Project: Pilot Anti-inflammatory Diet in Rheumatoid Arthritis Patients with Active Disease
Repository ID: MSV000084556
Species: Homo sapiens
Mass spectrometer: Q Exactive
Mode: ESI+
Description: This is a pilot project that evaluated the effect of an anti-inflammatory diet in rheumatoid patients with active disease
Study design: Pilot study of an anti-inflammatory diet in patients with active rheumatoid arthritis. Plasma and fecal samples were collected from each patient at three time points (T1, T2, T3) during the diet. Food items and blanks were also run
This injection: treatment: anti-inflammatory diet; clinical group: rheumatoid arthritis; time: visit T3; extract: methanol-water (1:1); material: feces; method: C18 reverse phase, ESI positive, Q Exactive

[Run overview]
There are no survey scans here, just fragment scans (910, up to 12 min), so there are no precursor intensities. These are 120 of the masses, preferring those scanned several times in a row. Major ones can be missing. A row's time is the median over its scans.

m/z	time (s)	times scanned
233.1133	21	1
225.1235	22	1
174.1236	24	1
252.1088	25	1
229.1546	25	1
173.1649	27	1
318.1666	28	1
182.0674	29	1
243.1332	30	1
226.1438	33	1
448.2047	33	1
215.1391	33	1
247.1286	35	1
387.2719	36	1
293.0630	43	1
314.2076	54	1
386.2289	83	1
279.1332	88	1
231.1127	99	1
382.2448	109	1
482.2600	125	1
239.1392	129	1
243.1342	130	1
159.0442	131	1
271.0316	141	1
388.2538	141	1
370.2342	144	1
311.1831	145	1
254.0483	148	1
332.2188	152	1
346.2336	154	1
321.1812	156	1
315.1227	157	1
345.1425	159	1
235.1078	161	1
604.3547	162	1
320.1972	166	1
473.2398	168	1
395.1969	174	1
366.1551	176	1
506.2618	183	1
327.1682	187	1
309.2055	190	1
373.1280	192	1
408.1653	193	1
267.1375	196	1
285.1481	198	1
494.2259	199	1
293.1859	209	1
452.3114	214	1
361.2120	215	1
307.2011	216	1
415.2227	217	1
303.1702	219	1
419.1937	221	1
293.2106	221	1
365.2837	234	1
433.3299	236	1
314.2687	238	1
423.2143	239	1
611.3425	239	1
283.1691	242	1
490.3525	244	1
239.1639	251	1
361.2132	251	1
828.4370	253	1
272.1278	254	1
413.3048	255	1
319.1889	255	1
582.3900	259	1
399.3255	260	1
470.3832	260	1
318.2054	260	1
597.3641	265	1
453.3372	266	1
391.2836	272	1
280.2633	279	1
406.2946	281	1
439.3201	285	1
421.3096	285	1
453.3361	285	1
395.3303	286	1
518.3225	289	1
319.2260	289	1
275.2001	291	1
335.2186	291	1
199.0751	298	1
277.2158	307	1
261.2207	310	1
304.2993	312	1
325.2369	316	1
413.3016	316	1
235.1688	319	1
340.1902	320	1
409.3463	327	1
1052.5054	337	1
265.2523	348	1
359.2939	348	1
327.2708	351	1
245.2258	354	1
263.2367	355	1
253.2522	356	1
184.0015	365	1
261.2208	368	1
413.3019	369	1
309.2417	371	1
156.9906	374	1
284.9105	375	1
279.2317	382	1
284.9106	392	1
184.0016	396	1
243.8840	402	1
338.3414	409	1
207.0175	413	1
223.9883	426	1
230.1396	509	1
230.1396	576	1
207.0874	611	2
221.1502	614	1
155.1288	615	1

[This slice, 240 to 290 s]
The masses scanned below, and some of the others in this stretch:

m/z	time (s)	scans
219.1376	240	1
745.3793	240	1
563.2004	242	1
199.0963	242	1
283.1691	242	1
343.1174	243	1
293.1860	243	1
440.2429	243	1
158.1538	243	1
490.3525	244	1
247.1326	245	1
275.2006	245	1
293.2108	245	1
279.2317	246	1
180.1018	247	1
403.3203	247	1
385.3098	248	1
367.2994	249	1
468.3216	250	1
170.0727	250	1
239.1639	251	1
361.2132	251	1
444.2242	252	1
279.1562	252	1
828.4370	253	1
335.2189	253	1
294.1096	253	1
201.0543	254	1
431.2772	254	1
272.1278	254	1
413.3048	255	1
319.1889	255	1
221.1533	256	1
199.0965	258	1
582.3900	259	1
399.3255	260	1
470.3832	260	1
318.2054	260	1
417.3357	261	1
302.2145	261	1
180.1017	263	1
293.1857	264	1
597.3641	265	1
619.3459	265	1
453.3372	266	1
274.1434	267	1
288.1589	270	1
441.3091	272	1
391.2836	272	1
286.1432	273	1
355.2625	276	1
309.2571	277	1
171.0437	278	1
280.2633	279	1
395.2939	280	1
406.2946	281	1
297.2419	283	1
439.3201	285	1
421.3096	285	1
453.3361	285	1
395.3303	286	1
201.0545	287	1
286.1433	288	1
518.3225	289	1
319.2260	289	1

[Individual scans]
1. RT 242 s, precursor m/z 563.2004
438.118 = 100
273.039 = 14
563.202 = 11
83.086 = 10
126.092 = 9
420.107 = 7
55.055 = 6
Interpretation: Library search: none. No formula scored well. Low-mass fragments fit 126.092 C7H12NO+, 83.086 C6H11+.

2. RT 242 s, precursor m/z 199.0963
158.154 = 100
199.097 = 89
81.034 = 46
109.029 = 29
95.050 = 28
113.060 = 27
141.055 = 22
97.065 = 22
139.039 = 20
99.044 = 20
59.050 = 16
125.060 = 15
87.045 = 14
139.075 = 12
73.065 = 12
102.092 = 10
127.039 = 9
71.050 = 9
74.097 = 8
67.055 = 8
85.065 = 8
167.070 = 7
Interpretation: C10H15O4+; most likely C10H14O4 as [M+H]+. No structure assigned.
Possible structures for C10H14O4 [M+H]+ (probability):
  2-[5-(methoxymethyl)furan-2-yl]-1,3-dioxane, COCc1ccc(C2OCCCO2)o1 (23%)
  other (77%)
Fragment ions:
  199.097 = C10H15O4+ (precursor)
  167.070 = C9H11O3+ (loss of CH4O)
  141.055 = C7H9O3+ (loss of C3H6O)
  139.075 = C8H11O2+ (loss of C2H4O2)
  139.039 = C7H7O3+ (loss of C3H8O)
  127.039 = C6H7O3+ (loss of C4H8O)
  125.060 = C7H9O2+ (loss of C3H6O2)
  113.060 = C6H9O2+ (loss of C4H6O2)
  109.029 = C6H5O2+ (loss of C4H10O2)
  99.044 = C5H7O2+ (loss of C5H8O2)
  97.065 = C6H9O+ (loss of C4H6O3)
  95.050 = C6H7O+ (loss of C4H8O3)
  87.045 = C4H7O2+ (loss of C6H8O2)
  85.065 = C5H9O+ (loss of C5H6O3)
  81.034 = C5H5O+ (loss of C5H10O3)
  73.065 = C4H9O+ (loss of C6H6O3)
  71.050 = C4H7O+ (loss of C6H8O3)
  67.055 = C5H7+ (loss of C5H8O4)
  59.050 = C3H7O+ (loss of C7H8O3)

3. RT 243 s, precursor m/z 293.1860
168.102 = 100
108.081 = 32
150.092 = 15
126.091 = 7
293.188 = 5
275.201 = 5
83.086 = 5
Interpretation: Composition C16H25N2O3+; not identified further.
Fragment ions:
  293.188 = C16H25N2O3+ (precursor)
  168.102 = C9H14NO2+ (loss of C7H11NO)
  150.092 = C9H12NO+ (loss of C7H13NO2)
  126.091 = C7H12NO+ (loss of C9H13NO2)
  108.081 = C7H10N+ (loss of C9H15NO3)
  83.086 = C6H11+

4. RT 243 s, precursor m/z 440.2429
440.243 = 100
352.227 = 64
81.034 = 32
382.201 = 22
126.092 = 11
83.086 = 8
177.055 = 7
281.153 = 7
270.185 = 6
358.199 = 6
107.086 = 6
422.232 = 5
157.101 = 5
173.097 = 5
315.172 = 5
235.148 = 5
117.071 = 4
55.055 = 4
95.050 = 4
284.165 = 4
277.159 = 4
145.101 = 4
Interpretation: Composition C26H34NO5+; not identified further. A better scan would help confirm this.
Fragment ions:
  440.243 = C26H34NO5+ (precursor)
  422.232 = C26H32NO4+ (loss of H2O)
  382.201 = C23H28NO4+ (loss of C3H6O)
  352.227 = C23H30NO2+ (loss of C3H4O3)
  284.165 = C18H22NO2+ (loss of C8H12O3)
  281.153 = C19H21O2+ (loss of C7H13NO3)
  277.159 = C20H21O+ (loss of C6H13NO4)
  270.185 = C18H24NO+ (loss of C8H10O4)
  235.148 = C18H19+
  177.055 = C10H9O3+
  173.097 = C12H13O+
  157.101 = C12H13+
  145.101 = C11H13+
  126.092 = C7H12NO+
  117.071 = C9H9+
  107.086 = C8H11+
  95.050 = C6H7O+
  83.086 = C6H11+
  81.034 = C5H5O+
  55.055 = C4H7+

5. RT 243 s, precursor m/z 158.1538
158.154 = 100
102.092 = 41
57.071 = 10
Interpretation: C9H20NO+; most likely C9H19NO as [M+H]+. No structure assigned.
Fragment ions:
  158.154 = C9H20NO+ (precursor)
  102.092 = C5H12NO+ (loss of C4H8)
  57.071 = C4H9+ (loss of C5H11NO)

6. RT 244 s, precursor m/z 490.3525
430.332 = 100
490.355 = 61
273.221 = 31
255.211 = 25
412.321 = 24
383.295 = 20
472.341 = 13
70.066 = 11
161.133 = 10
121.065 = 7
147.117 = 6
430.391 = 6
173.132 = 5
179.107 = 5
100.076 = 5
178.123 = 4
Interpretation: Composition C29H48NO5+; not identified further. Likely class: Steroids and steroid derivatives.
Fragment ions:
  490.355 = C29H48NO5+ (precursor)
  430.332 = C27H44NO3+ (loss of C2H4O2)
  412.321 = C27H42NO2+ (loss of C2H6O3)
  383.295 = C26H39O2+ (loss of C3H9NO3)
  273.221 = C19H29O+
  255.211 = C19H27+
  179.107 = C11H15O2+
  178.123 = C11H16NO+
  173.132 = C13H17+
  161.133 = C12H17+
  147.117 = C11H15+
  121.065 = C8H9O+
  100.076 = C5H10NO+
  70.066 = C4H8N+

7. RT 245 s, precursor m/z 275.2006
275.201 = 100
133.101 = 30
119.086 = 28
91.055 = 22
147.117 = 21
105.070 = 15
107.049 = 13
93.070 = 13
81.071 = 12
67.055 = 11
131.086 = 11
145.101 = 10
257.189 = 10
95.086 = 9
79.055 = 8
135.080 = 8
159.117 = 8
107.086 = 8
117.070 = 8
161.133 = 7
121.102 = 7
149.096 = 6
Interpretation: Composition C18H27O2+; not identified further. Likely class: Fatty Acyls.
Fragment ions:
  275.201 = C18H27O2+ (precursor)
  257.189 = C18H25O+ (loss of H2O)
  161.133 = C12H17+ (loss of C6H10O2)
  159.117 = C12H15+ (loss of C6H12O2)
  149.096 = C10H13O+ (loss of C8H14O)
  147.117 = C11H15+ (loss of C7H12O2)
  145.101 = C11H13+ (loss of C7H14O2)
  135.080 = C9H11O+ (loss of C9H16O)
  133.101 = C10H13+ (loss of C8H14O2)
  131.086 = C10H11+ (loss of C8H16O2)
  121.102 = C9H13+ (loss of C9H14O2)
  119.086 = C9H11+ (loss of C9H16O2)
  117.070 = C9H9+ (loss of C9H18O2)
  107.086 = C8H11+ (loss of C10H16O2)
  107.049 = C7H7O+ (loss of C11H20O)
  105.070 = C8H9+ (loss of C10H18O2)
  95.086 = C7H11+ (loss of C11H16O2)
  93.070 = C7H9+ (loss of C11H18O2)
  91.055 = C7H7+ (loss of C11H20O2)
  81.071 = C6H9+ (loss of C12H18O2)
  79.055 = C6H7+ (loss of C12H20O2)
  67.055 = C5H7+

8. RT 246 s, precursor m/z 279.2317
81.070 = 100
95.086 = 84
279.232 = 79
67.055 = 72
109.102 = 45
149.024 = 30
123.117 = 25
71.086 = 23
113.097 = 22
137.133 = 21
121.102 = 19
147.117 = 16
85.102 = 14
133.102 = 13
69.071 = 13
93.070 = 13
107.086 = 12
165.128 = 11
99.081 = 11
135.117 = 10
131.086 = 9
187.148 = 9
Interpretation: Composition C18H31O2+; not identified further. Likely class: Fatty Acyls.
Fragment ions:
  279.232 = C18H31O2+ (precursor)
  165.128 = C11H17O+ (loss of C7H14O)
  147.117 = C11H15+ (loss of C7H16O2)
  137.133 = C10H17+ (loss of C8H14O2)
  135.117 = C10H15+ (loss of C8H16O2)
  133.102 = C10H13+ (loss of C8H18O2)
  131.086 = C10H11+
  123.117 = C9H15+ (loss of C9H16O2)
  121.102 = C9H13+ (loss of C9H18O2)
  113.097 = C7H13O+ (loss of C11H18O)
  109.102 = C8H13+ (loss of C10H18O2)
  107.086 = C8H11+ (loss of C10H20O2)
  99.081 = C6H11O+ (loss of C12H20O)
  95.086 = C7H11+ (loss of C11H20O2)
  93.070 = C7H9+ (loss of C11H22O2)
  85.102 = C6H13+ (loss of C12H18O2)
  81.070 = C6H9+ (loss of C12H22O2)
  71.086 = C5H11+
  69.071 = C5H9+
  67.055 = C5H7+

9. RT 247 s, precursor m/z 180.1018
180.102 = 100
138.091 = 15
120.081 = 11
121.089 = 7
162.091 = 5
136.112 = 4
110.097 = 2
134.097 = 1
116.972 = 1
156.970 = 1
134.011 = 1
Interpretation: Composition C10H14NO2+; not identified further.
Fragment ions:
  180.102 = C10H14NO2+ (precursor)
  162.091 = C10H12NO+ (loss of H2O)
  138.091 = C8H12NO+ (loss of C2H2O)
  136.112 = C9H14N+ (loss of CO2)
  134.097 = C9H12N+ (loss of CH2O2)
  121.089 = C8H11N+•
  120.081 = C8H10N+ (loss of C2H4O2)
  110.097 = C7H12N+ (loss of C3H2O2)

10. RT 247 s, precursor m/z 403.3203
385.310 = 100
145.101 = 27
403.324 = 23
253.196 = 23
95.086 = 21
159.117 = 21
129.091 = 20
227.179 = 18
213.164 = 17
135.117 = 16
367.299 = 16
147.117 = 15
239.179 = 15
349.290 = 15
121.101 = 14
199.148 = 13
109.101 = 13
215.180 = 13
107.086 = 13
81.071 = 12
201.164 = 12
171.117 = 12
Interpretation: Composition C26H43O3+; not identified further. Likely class: Steroids and steroid derivatives.
Fragment ions:
  403.324 = C26H43O3+ (precursor)
  385.310 = C26H41O2+ (loss of H2O)
  367.299 = C26H39O+ (loss of 2 H2O)
  349.290 = C26H37+ (loss of 3 H2O)
  227.179 = C17H23+ (loss of C9H20O3)
  215.180 = C16H23+ (loss of C10H20O3)
  213.164 = C16H21+ (loss of C10H22O3)
  201.164 = C15H21+
  199.148 = C15H19+
  171.117 = C13H15+
  159.117 = C12H15+
  147.117 = C11H15+
  145.101 = C11H13+
  135.117 = C10H15+
  129.091 = C7H13O2+
  121.101 = C9H13+
  109.101 = C8H13+
  107.086 = C8H11+
  95.086 = C7H11+
  81.071 = C6H9+

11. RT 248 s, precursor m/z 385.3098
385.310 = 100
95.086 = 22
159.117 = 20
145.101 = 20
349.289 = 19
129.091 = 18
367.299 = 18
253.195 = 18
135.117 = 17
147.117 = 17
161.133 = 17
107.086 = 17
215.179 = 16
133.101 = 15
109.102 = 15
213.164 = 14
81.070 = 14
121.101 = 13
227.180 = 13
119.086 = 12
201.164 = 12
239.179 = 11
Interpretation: Level 3: related to the [M+H-H2O]+ ion of 24-oxocholesterol (LMST01010133), CC(C)C(=O)CCC(C)C1CCC2C3CC=C4CC(O)CCC4(C)C3CCC12C, with +O -CH2 (+1.9793 Da). That gives C26H41O2+. Treat the relationship as a lead only.
Fragment ions:
  385.310 = C26H41O2+ (precursor)
  367.299 = C26H39O+ (loss of H2O)
  253.195 = C19H25+ (loss of C7H16O2)
  239.179 = C18H23+ (loss of C8H18O2)
  215.179 = C16H23+ (loss of C10H18O2)
  213.164 = C16H21+ (loss of C10H20O2)
  201.164 = C15H21+ (loss of C11H20O2)
  161.133 = C12H17+
  159.117 = C12H15+
  147.117 = C11H15+
  145.101 = C11H13+
  135.117 = C10H15+
  133.101 = C10H13+
  129.091 = C7H13O2+
  121.101 = C9H13+
  119.086 = C9H11+
  109.102 = C8H13+
  107.086 = C8H11+
  95.086 = C7H11+
  81.070 = C6H9+

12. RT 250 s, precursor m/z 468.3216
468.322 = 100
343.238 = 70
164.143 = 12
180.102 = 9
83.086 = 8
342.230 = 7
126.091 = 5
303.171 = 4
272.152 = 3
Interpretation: Ion formula probably C28H42N3O3+.
Fragment ions:
  468.322 = C28H42N3O3+ (precursor)
  343.238 = C21H31N2O2+ (loss of C7H11NO)
  342.230 = C21H30N2O2+•
  303.171 = C17H23N2O3+ (loss of C11H19N)
  180.102 = C10H14NO2+
  164.143 = C11H18N+
  126.091 = C7H12NO+
  83.086 = C6H11+

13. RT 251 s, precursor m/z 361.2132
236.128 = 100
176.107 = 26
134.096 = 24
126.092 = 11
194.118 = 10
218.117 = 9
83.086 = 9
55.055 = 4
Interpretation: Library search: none. Candidate ion formulas, none certain: C20H29N2O4+, score 0.12. Low-mass fragments fit 134.096 C9H12N+, 126.092 C7H12NO+, 83.086 C6H11+.

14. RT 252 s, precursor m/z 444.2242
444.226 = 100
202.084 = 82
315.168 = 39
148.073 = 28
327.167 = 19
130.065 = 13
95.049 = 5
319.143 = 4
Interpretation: Ion formula probably C25H31N3NaO3+. Likely class: Indoles and derivatives.
Fragment ions:
  444.226 = C25H31N3NaO3+ (precursor)
  327.167 = C17H24N2NaO3+ (loss of C8H7N)
  319.143 = C18H20N2NaO2+ (loss of C7H11NO)
  315.168 = C16H24N2NaO3+ (loss of C9H7N)
  202.084 = C10H13NNaO2+
  148.073 = C7H11NNaO+
  130.065 = C9H8N+
  95.049 = C6H7O+

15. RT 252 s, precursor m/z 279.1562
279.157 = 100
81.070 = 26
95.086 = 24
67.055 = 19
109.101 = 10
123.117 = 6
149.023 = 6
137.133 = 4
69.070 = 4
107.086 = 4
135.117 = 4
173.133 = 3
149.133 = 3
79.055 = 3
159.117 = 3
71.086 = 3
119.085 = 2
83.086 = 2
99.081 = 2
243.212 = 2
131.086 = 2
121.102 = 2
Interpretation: Ion formula probably C14H24NaO4+.
Fragment ions:
  279.157 = C14H24NaO4+ (precursor)
  173.133 = C13H17+
  159.117 = C12H15+
  149.133 = C11H17+ (loss of C3H7NaO4)
  137.133 = C10H17+ (loss of C4H7NaO4)
  135.117 = C10H15+ (loss of C4H9NaO4)
  131.086 = C10H11+
  123.117 = C9H15+ (loss of C5H9NaO4)
  121.102 = C9H13+ (loss of C5H11NaO4)
  119.085 = C9H11+
  109.101 = C8H13+ (loss of C6H11NaO4)
  107.086 = C8H11+ (loss of C6H13NaO4)
  99.081 = C6H11O+ (loss of C8H13NaO3)
  95.086 = C7H11+ (loss of C7H13NaO4)
  83.086 = C6H11+ (loss of C8H13NaO4)
  81.070 = C6H9+ (loss of C8H15NaO4)
  79.055 = C6H7+
  71.086 = C5H11+
  69.070 = C5H9+
  67.055 = C5H7+

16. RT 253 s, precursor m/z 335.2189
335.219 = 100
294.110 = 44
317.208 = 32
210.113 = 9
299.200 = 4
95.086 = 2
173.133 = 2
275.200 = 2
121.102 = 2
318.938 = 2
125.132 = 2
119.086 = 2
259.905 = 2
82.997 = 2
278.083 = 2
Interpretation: C18H32NaO4+; most likely C18H32O4 as [M+Na]+. No structure assigned.

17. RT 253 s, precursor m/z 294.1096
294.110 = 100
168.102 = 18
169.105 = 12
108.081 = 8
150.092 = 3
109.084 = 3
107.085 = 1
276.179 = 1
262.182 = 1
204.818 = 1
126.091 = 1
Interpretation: [M+Na]+ of C16H17NO3, probably Piperyline, O=C(C=CC=Cc1ccc2c(c1)OCO2)N1CCCC1. Likely class: Benzodioxoles. This ion alone may not settle the call.
Fragment ions:
  294.110 = C16H17NNaO3+ (precursor)
  168.102 = C9H14NO2+ (loss of C7H3NaO)
  150.092 = C9H12NO+ (loss of C7H5NaO2)
  126.091 = C7H12NO+ (loss of C9H5NaO2)
  108.081 = C7H10N+ (loss of C9H7NaO3)
  107.085 = C8H11+ (loss of C8H6NNaO3)

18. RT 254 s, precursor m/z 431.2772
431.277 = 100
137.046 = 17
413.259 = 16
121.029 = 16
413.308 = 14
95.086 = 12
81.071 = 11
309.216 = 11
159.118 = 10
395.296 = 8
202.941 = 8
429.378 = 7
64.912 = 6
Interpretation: Ion formula probably C26H39O5+. A better scan would help confirm this.

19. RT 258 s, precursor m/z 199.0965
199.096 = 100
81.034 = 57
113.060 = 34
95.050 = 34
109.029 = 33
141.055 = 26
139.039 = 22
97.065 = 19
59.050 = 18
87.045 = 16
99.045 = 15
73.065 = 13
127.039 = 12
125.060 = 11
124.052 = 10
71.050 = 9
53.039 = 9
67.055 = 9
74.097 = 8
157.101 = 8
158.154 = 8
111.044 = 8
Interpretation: C10H15O4+; most likely C10H14O4 as [M+H]+. No structure assigned.
Possible structures for C10H14O4 [M+H]+ (probability):
  2-[5-(methoxymethyl)furan-2-yl]-1,3-dioxane, COCc1ccc(C2OCCCO2)o1 (23%)
  other (77%)
Fragment ions:
  199.096 = C10H15O4+ (precursor)
  141.055 = C7H9O3+ (loss of C3H6O)
  139.039 = C7H7O3+ (loss of C3H8O)
  127.039 = C6H7O3+ (loss of C4H8O)
  125.060 = C7H9O2+ (loss of C3H6O2)
  124.052 = C7H8O2+•
  113.060 = C6H9O2+ (loss of C4H6O2)
  111.044 = C6H7O2+ (loss of C4H8O2)
  109.029 = C6H5O2+ (loss of C4H10O2)
  99.045 = C5H7O2+ (loss of C5H8O2)
  97.065 = C6H9O+ (loss of C4H6O3)
  95.050 = C6H7O+ (loss of C4H8O3)
  87.045 = C4H7O2+ (loss of C6H8O2)
  81.034 = C5H5O+ (loss of C5H10O3)
  73.065 = C4H9O+ (loss of C6H6O3)
  71.050 = C4H7O+ (loss of C6H8O3)
  67.055 = C5H7+ (loss of C5H8O4)
  59.050 = C3H7O+ (loss of C7H8O3)
  53.039 = C4H5+ (loss of C6H10O4)

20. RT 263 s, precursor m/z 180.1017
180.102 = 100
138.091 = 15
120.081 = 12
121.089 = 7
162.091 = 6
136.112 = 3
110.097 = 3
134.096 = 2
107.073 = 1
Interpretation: Composition C10H14NO2+; not identified further.
Fragment ions:
  180.102 = C10H14NO2+ (precursor)
  162.091 = C10H12NO+ (loss of H2O)
  138.091 = C8H12NO+ (loss of C2H2O)
  136.112 = C9H14N+ (loss of CO2)
  134.096 = C9H12N+ (loss of CH2O2)
  121.089 = C8H11N+•
  120.081 = C8H10N+ (loss of C2H4O2)
  110.097 = C7H12N+ (loss of C3H2O2)

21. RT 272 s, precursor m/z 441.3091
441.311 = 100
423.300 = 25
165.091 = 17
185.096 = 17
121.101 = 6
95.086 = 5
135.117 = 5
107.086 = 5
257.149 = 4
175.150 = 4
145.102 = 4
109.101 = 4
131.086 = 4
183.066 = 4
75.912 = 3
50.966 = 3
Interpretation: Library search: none. Candidate ion formulas, none certain: C20H46N2O6P+, score 0.13. Neutral losses: H2O to 423.300. Low-mass fragments fit 165.091 C10H13O2+, 145.102 C11H13+, 135.117 C10H15+, 131.086 C10H11+, 121.101 C9H13+, 109.101 C8H13+, 95.086 C7H11+.

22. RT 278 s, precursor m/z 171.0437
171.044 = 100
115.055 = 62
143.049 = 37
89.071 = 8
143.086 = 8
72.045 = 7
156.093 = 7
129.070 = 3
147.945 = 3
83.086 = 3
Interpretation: Composition C11H7O2+; not identified further. A better scan would help confirm this.
Fragment ions:
  171.044 = C11H7O2+ (precursor)
  143.049 = C10H7O+ (loss of CO)
  115.055 = C9H7+ (loss of C2O2)

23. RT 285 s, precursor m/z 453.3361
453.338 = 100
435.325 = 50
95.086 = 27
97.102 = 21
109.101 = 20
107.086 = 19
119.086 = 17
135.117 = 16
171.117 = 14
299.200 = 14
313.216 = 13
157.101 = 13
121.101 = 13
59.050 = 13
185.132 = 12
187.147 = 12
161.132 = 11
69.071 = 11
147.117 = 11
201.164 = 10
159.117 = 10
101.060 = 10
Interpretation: Composition C30H45O3+; not identified further.
Possible structures for C30H46O4 [M+H-H2O]+ (probability):
  15-hydroxy-ganoderic acid S, CC(=CCCC(C)C1CC(O)C2(C)C3=CCC4C(C)(CCC(O)C4(C)C)C3=CCC12C)C(=O)O (7%)
  CC(C)=CCCC(C(=O)O)C1C(O)CC2(C)C3=CCC4C(C)(CCC(O)C4(C)C)C3=CCC12C (4%)
  other (89%)
Fragment ions:
  453.338 = C30H45O3+ (precursor)
  435.325 = C30H43O2+ (loss of H2O)
  313.216 = C21H29O2+ (loss of C9H16O)
  201.164 = C15H21+
  185.132 = C14H17+
  171.117 = C13H15+
  161.132 = C12H17+
  159.117 = C12H15+
  157.101 = C12H13+
  147.117 = C11H15+
  135.117 = C10H15+
  121.101 = C9H13+
  119.086 = C9H11+
  109.101 = C8H13+
  107.086 = C8H11+
  101.060 = C5H9O2+
  97.102 = C7H13+
  95.086 = C7H11+
  69.071 = C5H9+
  59.050 = C3H7O+

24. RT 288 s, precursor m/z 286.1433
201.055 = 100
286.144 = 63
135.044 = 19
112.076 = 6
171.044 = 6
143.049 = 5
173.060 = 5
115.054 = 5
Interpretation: [M+H]+ of Piperine (C17H19NO3); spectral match. O=C(C=CC=Cc1ccc2c(c1)OCO2)N1CCCCC1. (Alkaloids and derivatives).
Fragment ions:
  286.144 = C17H20NO3+ (precursor)
  201.055 = C12H9O3+ (loss of C5H11N)
  173.060 = C11H9O2+ (loss of C6H11NO)
  171.044 = C11H7O2+ (loss of C6H13NO)
  143.049 = C10H7O+ (loss of C7H13NO2)
  135.044 = C8H7O2+ (loss of C9H13NO)
  115.054 = C9H7+ (loss of C8H13NO3)
  112.076 = C6H10NO+ (loss of C11H10O2)

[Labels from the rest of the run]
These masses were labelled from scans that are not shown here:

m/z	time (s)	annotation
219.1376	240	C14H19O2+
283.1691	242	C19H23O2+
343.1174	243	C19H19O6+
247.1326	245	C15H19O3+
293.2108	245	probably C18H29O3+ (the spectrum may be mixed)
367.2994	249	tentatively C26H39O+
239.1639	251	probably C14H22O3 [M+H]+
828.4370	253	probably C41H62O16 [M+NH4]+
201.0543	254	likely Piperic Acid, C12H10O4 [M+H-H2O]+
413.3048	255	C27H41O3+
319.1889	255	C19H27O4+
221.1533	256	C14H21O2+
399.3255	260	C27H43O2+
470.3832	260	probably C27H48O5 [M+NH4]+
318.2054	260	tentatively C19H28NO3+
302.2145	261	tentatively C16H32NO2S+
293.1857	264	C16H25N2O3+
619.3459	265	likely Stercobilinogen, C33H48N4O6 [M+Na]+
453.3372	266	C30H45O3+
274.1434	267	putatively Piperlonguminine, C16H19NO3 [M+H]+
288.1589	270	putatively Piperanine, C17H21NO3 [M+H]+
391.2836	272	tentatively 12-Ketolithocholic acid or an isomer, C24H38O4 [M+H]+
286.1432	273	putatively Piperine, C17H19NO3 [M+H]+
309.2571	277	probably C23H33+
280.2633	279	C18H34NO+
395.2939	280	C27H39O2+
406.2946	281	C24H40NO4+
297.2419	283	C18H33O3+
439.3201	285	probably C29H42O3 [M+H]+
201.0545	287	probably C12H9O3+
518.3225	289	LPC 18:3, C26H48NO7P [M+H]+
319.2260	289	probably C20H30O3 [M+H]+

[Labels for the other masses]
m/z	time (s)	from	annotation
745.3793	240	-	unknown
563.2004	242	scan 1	unknown
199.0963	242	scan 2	probably C10H14O4 [M+H]+
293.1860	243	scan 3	C16H25N2O3+
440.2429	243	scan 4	probably C26H34NO5+
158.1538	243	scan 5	probably C9H19NO [M+H]+
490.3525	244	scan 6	C29H48NO5+
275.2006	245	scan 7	C18H27O2+
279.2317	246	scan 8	C18H31O2+
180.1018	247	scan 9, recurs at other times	C10H14NO2+ (perhaps background, or a peak's tail)
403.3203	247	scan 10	C26H43O3+
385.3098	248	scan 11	C26H41O2+
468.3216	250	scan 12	tentatively C28H42N3O3+
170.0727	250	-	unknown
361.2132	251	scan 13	unknown
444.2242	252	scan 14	tentatively C25H31N3NaO3+
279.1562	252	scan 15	tentatively C14H24NaO4+
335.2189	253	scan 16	probably C18H32O4 [M+Na]+
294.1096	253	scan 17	likely Piperyline, C16H17NO3 [M+Na]+
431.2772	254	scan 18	tentatively C26H39O5+
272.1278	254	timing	probably [M+H]+ of the molecule that gives 294.1096 (likely Piperyline)
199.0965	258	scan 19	probably C10H14O4 [M+H]+
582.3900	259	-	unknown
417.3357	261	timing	probably [M+H-2H2O]+ of the molecule that gives 470.3832 (C27H48O5)
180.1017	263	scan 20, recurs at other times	C10H14NO2+ (perhaps background, or a peak's tail)
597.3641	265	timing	probably [M+H]+ of the molecule that gives 619.3459 (likely Stercobilinogen)
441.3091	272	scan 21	unknown
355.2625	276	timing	probably [M+H-2H2O]+ of the molecule that gives 391.2836 (tentatively 12-Ketolithocholic acid or an isomer)
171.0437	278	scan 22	probably C11H7O2+
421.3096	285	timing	probably [M+H-H2O]+ of the molecule that gives 439.3201 (C29H42O3)
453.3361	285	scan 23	C30H45O3+
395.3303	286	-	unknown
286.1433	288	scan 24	putatively Piperine, C17H19NO3 [M+H]+

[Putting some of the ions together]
- At 253 s, 2 masses probably come from one molecule, likely Piperyline (C16H17NO3): 294.1096 [M+Na]+ and 272.1278 [M+H]+.
- At 260 s, 2 masses probably come from one molecule, C27H48O5: 470.3832 [M+NH4]+ and 417.3357 [M+H-2H2O]+.
- At 265 s, 2 masses probably come from one molecule, likely Stercobilinogen (C33H48N4O6): 619.3459 [M+Na]+ and 597.3641 [M+H]+.
- At 272 s, 2 masses probably come from one molecule, tentatively 12-Ketolithocholic acid or an isomer (C24H38O4): 391.2836 [M+H]+ and 355.2625 [M+H-2H2O]+.
- At 285 s, 2 masses probably come from one molecule, C29H42O3: 439.3201 [M+H]+ and 421.3096 [M+H-H2O]+.